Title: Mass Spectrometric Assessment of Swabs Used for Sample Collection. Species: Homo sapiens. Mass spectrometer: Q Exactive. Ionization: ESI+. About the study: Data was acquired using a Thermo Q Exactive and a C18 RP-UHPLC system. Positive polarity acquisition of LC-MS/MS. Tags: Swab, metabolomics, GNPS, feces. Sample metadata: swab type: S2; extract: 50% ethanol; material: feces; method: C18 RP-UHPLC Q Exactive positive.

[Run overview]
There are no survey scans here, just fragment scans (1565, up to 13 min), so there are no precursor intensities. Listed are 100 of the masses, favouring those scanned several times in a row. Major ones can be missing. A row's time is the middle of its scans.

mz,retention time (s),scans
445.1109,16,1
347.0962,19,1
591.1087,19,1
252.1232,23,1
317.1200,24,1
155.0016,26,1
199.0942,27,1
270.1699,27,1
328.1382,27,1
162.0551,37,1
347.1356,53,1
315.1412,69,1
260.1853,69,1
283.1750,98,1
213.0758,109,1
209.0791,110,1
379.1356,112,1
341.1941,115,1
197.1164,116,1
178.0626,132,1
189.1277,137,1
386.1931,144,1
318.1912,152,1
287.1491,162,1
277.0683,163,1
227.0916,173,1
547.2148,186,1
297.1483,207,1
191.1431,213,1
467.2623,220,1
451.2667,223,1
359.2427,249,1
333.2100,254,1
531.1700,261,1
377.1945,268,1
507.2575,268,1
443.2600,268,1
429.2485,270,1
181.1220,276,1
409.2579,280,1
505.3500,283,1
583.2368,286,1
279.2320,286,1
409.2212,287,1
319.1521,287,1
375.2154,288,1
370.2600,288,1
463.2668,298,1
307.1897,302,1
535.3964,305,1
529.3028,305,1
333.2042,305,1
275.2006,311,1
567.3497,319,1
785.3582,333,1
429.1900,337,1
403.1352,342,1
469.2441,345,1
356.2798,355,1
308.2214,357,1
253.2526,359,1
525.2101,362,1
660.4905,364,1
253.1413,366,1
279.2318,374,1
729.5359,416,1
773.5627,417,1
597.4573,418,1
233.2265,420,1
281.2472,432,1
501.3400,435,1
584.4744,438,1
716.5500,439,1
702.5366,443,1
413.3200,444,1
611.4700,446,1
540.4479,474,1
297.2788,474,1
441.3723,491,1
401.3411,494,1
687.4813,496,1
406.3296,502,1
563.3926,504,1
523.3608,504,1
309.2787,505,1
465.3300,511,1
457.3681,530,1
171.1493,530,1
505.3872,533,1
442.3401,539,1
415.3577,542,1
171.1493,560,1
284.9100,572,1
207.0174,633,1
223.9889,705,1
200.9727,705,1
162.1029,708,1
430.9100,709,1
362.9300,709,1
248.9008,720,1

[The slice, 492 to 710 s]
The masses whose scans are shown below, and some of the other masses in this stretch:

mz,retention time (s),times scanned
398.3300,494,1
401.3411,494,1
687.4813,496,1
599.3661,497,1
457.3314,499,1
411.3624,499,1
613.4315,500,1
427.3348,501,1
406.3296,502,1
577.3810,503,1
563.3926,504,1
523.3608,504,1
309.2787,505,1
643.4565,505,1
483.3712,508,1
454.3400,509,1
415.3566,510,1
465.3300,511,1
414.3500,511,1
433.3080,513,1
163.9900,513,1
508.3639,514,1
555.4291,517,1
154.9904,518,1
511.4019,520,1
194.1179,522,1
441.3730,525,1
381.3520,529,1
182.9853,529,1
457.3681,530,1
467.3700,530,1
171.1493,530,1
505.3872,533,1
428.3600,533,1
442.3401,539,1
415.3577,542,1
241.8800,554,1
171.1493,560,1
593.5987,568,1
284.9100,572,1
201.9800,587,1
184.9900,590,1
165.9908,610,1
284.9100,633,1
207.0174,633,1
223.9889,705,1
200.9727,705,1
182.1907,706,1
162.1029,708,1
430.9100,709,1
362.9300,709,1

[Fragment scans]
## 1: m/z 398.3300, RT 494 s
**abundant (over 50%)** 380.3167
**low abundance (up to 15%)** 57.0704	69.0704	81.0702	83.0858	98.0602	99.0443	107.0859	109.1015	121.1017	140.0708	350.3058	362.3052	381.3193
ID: By mass alone: 140.0708 C7H10NO2+, 109.1015 C8H13+, 99.0443 C5H7O2+, 98.0602 C5H8NO+, 81.0702 C6H9+, 57.0704 C4H9+.

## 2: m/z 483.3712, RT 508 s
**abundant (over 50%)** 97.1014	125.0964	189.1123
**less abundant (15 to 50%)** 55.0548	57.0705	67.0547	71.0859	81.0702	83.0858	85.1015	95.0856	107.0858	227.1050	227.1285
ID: By mass alone: 125.0964 C8H13O+, 107.0858 C8H11+, 97.1014 C7H13+, 95.0856 C7H11+, 85.1015 C6H13+, 83.0858 C6H11+, 81.0702 C6H9+, 71.0859 C5H11+, 67.0547 C5H7+, 57.0705 C4H9+, 55.0548 C4H7+.

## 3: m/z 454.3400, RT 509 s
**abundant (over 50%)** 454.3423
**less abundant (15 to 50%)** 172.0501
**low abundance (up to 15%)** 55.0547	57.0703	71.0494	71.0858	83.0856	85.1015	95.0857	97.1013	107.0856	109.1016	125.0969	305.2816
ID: By mass alone: 172.0501 C9H6N3O+, 125.0969 C8H13O+, 109.1016 C8H13+, 107.0856 C8H11+, 97.1013 C7H13+, 95.0857 C7H11+, 85.1015 C6H13+, 83.0856 C6H11+, 71.0858 C5H11+, 71.0494 C4H7O+, 57.0703 C4H9+, 55.0547 C4H7+.

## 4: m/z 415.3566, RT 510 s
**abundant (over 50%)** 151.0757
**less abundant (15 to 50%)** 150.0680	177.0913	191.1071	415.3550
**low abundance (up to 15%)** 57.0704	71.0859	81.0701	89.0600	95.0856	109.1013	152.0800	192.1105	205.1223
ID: Tentative composition C28H47O2+. Class: Prenol lipids.
Structure candidates for C28H46O2 [M+H]+, most likely first: CC(C)=CCCC(C)CCCC(C)CCCC1(C)CCc2cc(O)c(C)c(C)c2O1: 28%; CC(C)=CCCC(C)CCCC(C)CCCC1(C)CCc2c(C)c(O)cc(C)c2O1: 13%; something else: 59%
Peak formulas, by exact mass: 415.3550 precursor; 205.1223 C13H17O2+; 191.1071 C12H15O2+; 177.0913 C11H13O2+; 151.0757 C9H11O2+; 150.0680 C9H10O2+•; 95.0856 C7H11+

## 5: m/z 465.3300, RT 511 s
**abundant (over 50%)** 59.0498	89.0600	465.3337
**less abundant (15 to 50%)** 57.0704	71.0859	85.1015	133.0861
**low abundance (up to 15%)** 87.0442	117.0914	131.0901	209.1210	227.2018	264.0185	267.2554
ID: By mass alone: 133.0861 C6H13O3+, 117.0914 C6H13O2+, 89.0600 C4H9O2+, 87.0442 C4H7O2+, 85.1015 C6H13+, 71.0859 C5H11+, 59.0498 C3H7O+, 57.0704 C4H9+.

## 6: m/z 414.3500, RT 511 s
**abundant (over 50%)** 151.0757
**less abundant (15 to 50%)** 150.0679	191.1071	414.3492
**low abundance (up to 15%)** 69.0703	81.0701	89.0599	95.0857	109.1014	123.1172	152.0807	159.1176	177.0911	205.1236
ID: By mass alone: 159.1176 C12H15+, 95.0857 C7H11+, 89.0599 C4H9O2+, 81.0701 C6H9+, 69.0703 C5H9+. Tentative formulas, best first: C24H49NO2P+ 0.13.

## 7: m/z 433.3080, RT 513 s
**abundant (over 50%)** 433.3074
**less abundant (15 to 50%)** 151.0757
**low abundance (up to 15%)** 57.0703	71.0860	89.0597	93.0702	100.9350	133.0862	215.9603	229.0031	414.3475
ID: By mass alone: 133.0862 C6H13O3+, 93.0702 C7H9+, 89.0597 C4H9O2+, 71.0860 C5H11+, 57.0703 C4H9+.

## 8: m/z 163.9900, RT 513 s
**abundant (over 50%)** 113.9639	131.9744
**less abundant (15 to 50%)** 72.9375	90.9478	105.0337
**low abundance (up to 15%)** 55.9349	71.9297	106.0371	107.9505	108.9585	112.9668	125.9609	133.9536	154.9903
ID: Reads as inorganic or metal-containing ion.

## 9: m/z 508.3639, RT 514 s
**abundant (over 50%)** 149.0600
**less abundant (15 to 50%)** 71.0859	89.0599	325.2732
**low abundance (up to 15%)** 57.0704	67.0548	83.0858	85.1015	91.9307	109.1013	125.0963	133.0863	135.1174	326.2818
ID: Tentative formulas, best first: C29H50NO6+ 0.82. If C29H50NO6+: assigned ions: 325.2732 C20H37O3+, 149.0600 C9H9O2+, 135.1174 C10H15+, 125.0963 C8H13O+, 109.1013 C8H13+, 85.1015 C6H13+, 83.0858 C6H11+, 71.0859 C5H11+, 67.0548 C5H7+, 57.0704 C4H9+.

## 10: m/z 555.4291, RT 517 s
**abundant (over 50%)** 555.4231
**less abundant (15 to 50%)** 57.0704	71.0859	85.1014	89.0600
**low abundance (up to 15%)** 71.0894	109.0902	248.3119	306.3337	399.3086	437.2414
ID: By mass alone: 89.0600 C4H9O2+, 85.1014 C6H13+, 71.0859 C5H11+, 57.0704 C4H9+.

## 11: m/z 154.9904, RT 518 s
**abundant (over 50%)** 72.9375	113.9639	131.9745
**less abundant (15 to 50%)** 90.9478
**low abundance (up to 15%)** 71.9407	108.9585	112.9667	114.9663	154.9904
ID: Reads as inorganic or metal-containing ion.

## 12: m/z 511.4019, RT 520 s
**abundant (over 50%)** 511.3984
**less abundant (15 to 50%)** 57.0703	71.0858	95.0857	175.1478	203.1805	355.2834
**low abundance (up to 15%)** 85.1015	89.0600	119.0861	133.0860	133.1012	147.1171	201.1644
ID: By mass alone: 147.1171 C11H15+, 133.1012 C10H13+, 133.0860 C6H13O3+, 119.0861 C9H11+, 95.0857 C7H11+, 89.0600 C4H9O2+, 85.1015 C6H13+, 71.0858 C5H11+, 57.0703 C4H9+.

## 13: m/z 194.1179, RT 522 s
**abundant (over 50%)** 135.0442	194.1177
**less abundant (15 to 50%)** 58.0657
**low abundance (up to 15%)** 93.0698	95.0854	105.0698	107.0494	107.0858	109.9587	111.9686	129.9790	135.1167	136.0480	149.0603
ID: [M]+ of C11H16NO2; a weak lead is (4-carboxyphenyl)methyl-trimethylazanium, C[N+](C)(C)Cc1ccc(C(=O)O)cc1 or something close to it.
Structure candidates for C11H16NO2 [M]+, most likely first: (4-carboxyphenyl)methyl-trimethylazanium, C[N+](C)(C)Cc1ccc(C(=O)O)cc1: 35%; (3-carboxyphenyl)methyl-trimethylazanium, C[N+](C)(C)Cc1cccc(C(=O)O)c1: 6%; something else: 59%
Peak formulas, by exact mass: 194.1177 precursor; 135.0442 C8H7O2+ (loss of C3H9N); 58.0657 C3H8N+

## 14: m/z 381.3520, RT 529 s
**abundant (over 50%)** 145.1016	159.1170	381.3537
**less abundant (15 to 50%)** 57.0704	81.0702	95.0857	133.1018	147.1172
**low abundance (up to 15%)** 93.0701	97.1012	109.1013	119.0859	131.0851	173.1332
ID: C28H45+; most likely C28H48O2 as [M+H-2H2O]+. No structure assigned. Class: Steroids and steroid derivatives.
Peak formulas, by exact mass: 381.3537 precursor; 173.1332 C13H17+; 159.1170 C12H15+; 147.1172 C11H15+; 145.1016 C11H13+; 133.1018 C10H13+; 131.0851 C10H11+; 119.0859 C9H11+; 109.1013 C8H13+; 97.1012 C7H13+; 95.0857 C7H11+; 93.0701 C7H9+; 81.0702 C6H9+; 57.0704 C4H9+

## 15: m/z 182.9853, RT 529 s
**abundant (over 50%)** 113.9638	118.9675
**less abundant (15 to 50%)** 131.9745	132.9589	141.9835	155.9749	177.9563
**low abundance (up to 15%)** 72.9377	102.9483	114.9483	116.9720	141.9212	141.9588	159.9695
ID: Reads as inorganic or metal-containing ion.

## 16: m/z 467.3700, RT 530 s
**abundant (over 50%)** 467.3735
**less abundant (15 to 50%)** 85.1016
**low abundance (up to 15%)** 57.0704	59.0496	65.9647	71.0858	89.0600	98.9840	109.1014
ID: Tentative composition C26H52NaO5+.
Structure candidates for C26H52O5 [M+Na]+, most likely first: 2-[2-[2-(2-octadec-9-enoxyethoxy)ethoxy]ethoxy]ethanol, CCCCCCCCC=CCCCCCCCCOCCOCCOCCOCCO: 41%; something else: 59%
Peak formulas, by exact mass: 467.3735 precursor; 109.1014 C8H13+; 85.1016 C6H13+; 71.0858 C5H11+; 59.0496 C3H7O+; 57.0704 C4H9+

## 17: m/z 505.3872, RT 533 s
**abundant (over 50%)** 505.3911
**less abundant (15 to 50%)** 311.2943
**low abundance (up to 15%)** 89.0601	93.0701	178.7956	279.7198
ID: By mass alone: 93.0701 C7H9+, 89.0601 C4H9O2+. Tentative formulas, best first: C31H53O5+ 0.26.

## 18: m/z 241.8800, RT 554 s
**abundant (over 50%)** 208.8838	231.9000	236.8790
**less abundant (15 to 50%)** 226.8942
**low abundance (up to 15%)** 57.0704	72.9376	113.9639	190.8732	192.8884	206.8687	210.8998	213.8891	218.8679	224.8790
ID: Reads as inorganic or metal-containing ion.

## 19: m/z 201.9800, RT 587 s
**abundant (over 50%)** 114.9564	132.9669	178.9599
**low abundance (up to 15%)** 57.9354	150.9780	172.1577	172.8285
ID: Reads as inorganic or metal-containing ion.

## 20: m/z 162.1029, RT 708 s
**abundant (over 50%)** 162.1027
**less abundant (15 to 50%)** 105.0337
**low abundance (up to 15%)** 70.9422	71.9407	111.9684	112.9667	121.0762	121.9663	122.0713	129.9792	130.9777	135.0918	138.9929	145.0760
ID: Tentative composition C9H12N3+.

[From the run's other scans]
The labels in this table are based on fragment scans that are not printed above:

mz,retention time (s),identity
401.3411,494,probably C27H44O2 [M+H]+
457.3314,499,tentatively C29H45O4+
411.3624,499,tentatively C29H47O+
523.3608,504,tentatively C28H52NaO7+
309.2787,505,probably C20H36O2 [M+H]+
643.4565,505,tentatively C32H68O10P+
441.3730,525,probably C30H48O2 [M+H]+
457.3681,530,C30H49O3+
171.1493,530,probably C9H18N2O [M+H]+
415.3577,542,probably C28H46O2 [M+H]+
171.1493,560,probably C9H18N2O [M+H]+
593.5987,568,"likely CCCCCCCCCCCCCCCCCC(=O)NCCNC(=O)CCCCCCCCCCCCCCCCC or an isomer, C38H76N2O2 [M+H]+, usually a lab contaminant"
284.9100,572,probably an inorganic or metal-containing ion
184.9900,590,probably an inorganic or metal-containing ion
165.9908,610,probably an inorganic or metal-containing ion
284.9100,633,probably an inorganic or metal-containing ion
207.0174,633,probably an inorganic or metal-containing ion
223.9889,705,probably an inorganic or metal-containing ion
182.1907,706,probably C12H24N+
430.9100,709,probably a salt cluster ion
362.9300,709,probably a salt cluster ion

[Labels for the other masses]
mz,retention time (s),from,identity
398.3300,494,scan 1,not assigned
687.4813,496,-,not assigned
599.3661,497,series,"probably a PEG-type polymer or detergent, in a series 44.026 Da apart in neutral mass"
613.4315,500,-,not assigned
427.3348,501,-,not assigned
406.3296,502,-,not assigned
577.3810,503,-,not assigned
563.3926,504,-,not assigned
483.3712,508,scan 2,not assigned
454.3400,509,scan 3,not assigned
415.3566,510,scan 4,tentatively C28H47O2+
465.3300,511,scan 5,not assigned
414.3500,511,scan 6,not assigned
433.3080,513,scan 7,not assigned
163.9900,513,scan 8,probably an inorganic or metal-containing ion
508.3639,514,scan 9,not assigned
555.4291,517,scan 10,not assigned
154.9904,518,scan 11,probably an inorganic or metal-containing ion
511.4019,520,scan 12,not assigned
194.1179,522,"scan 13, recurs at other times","tentatively (4-carboxyphenyl)methyl-trimethylazanium or an isomer, C11H16NO2 [M]+, usually a lab contaminant (perhaps background, or a peak's tail)"
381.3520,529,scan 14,probably C28H48O2 [M+H-2H2O]+
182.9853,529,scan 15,probably an inorganic or metal-containing ion
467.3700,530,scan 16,tentatively C26H52NaO5+
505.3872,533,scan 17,not assigned
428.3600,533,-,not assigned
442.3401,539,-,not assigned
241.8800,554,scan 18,probably an inorganic or metal-containing ion
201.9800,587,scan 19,probably an inorganic or metal-containing ion
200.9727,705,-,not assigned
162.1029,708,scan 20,tentatively C9H12N3+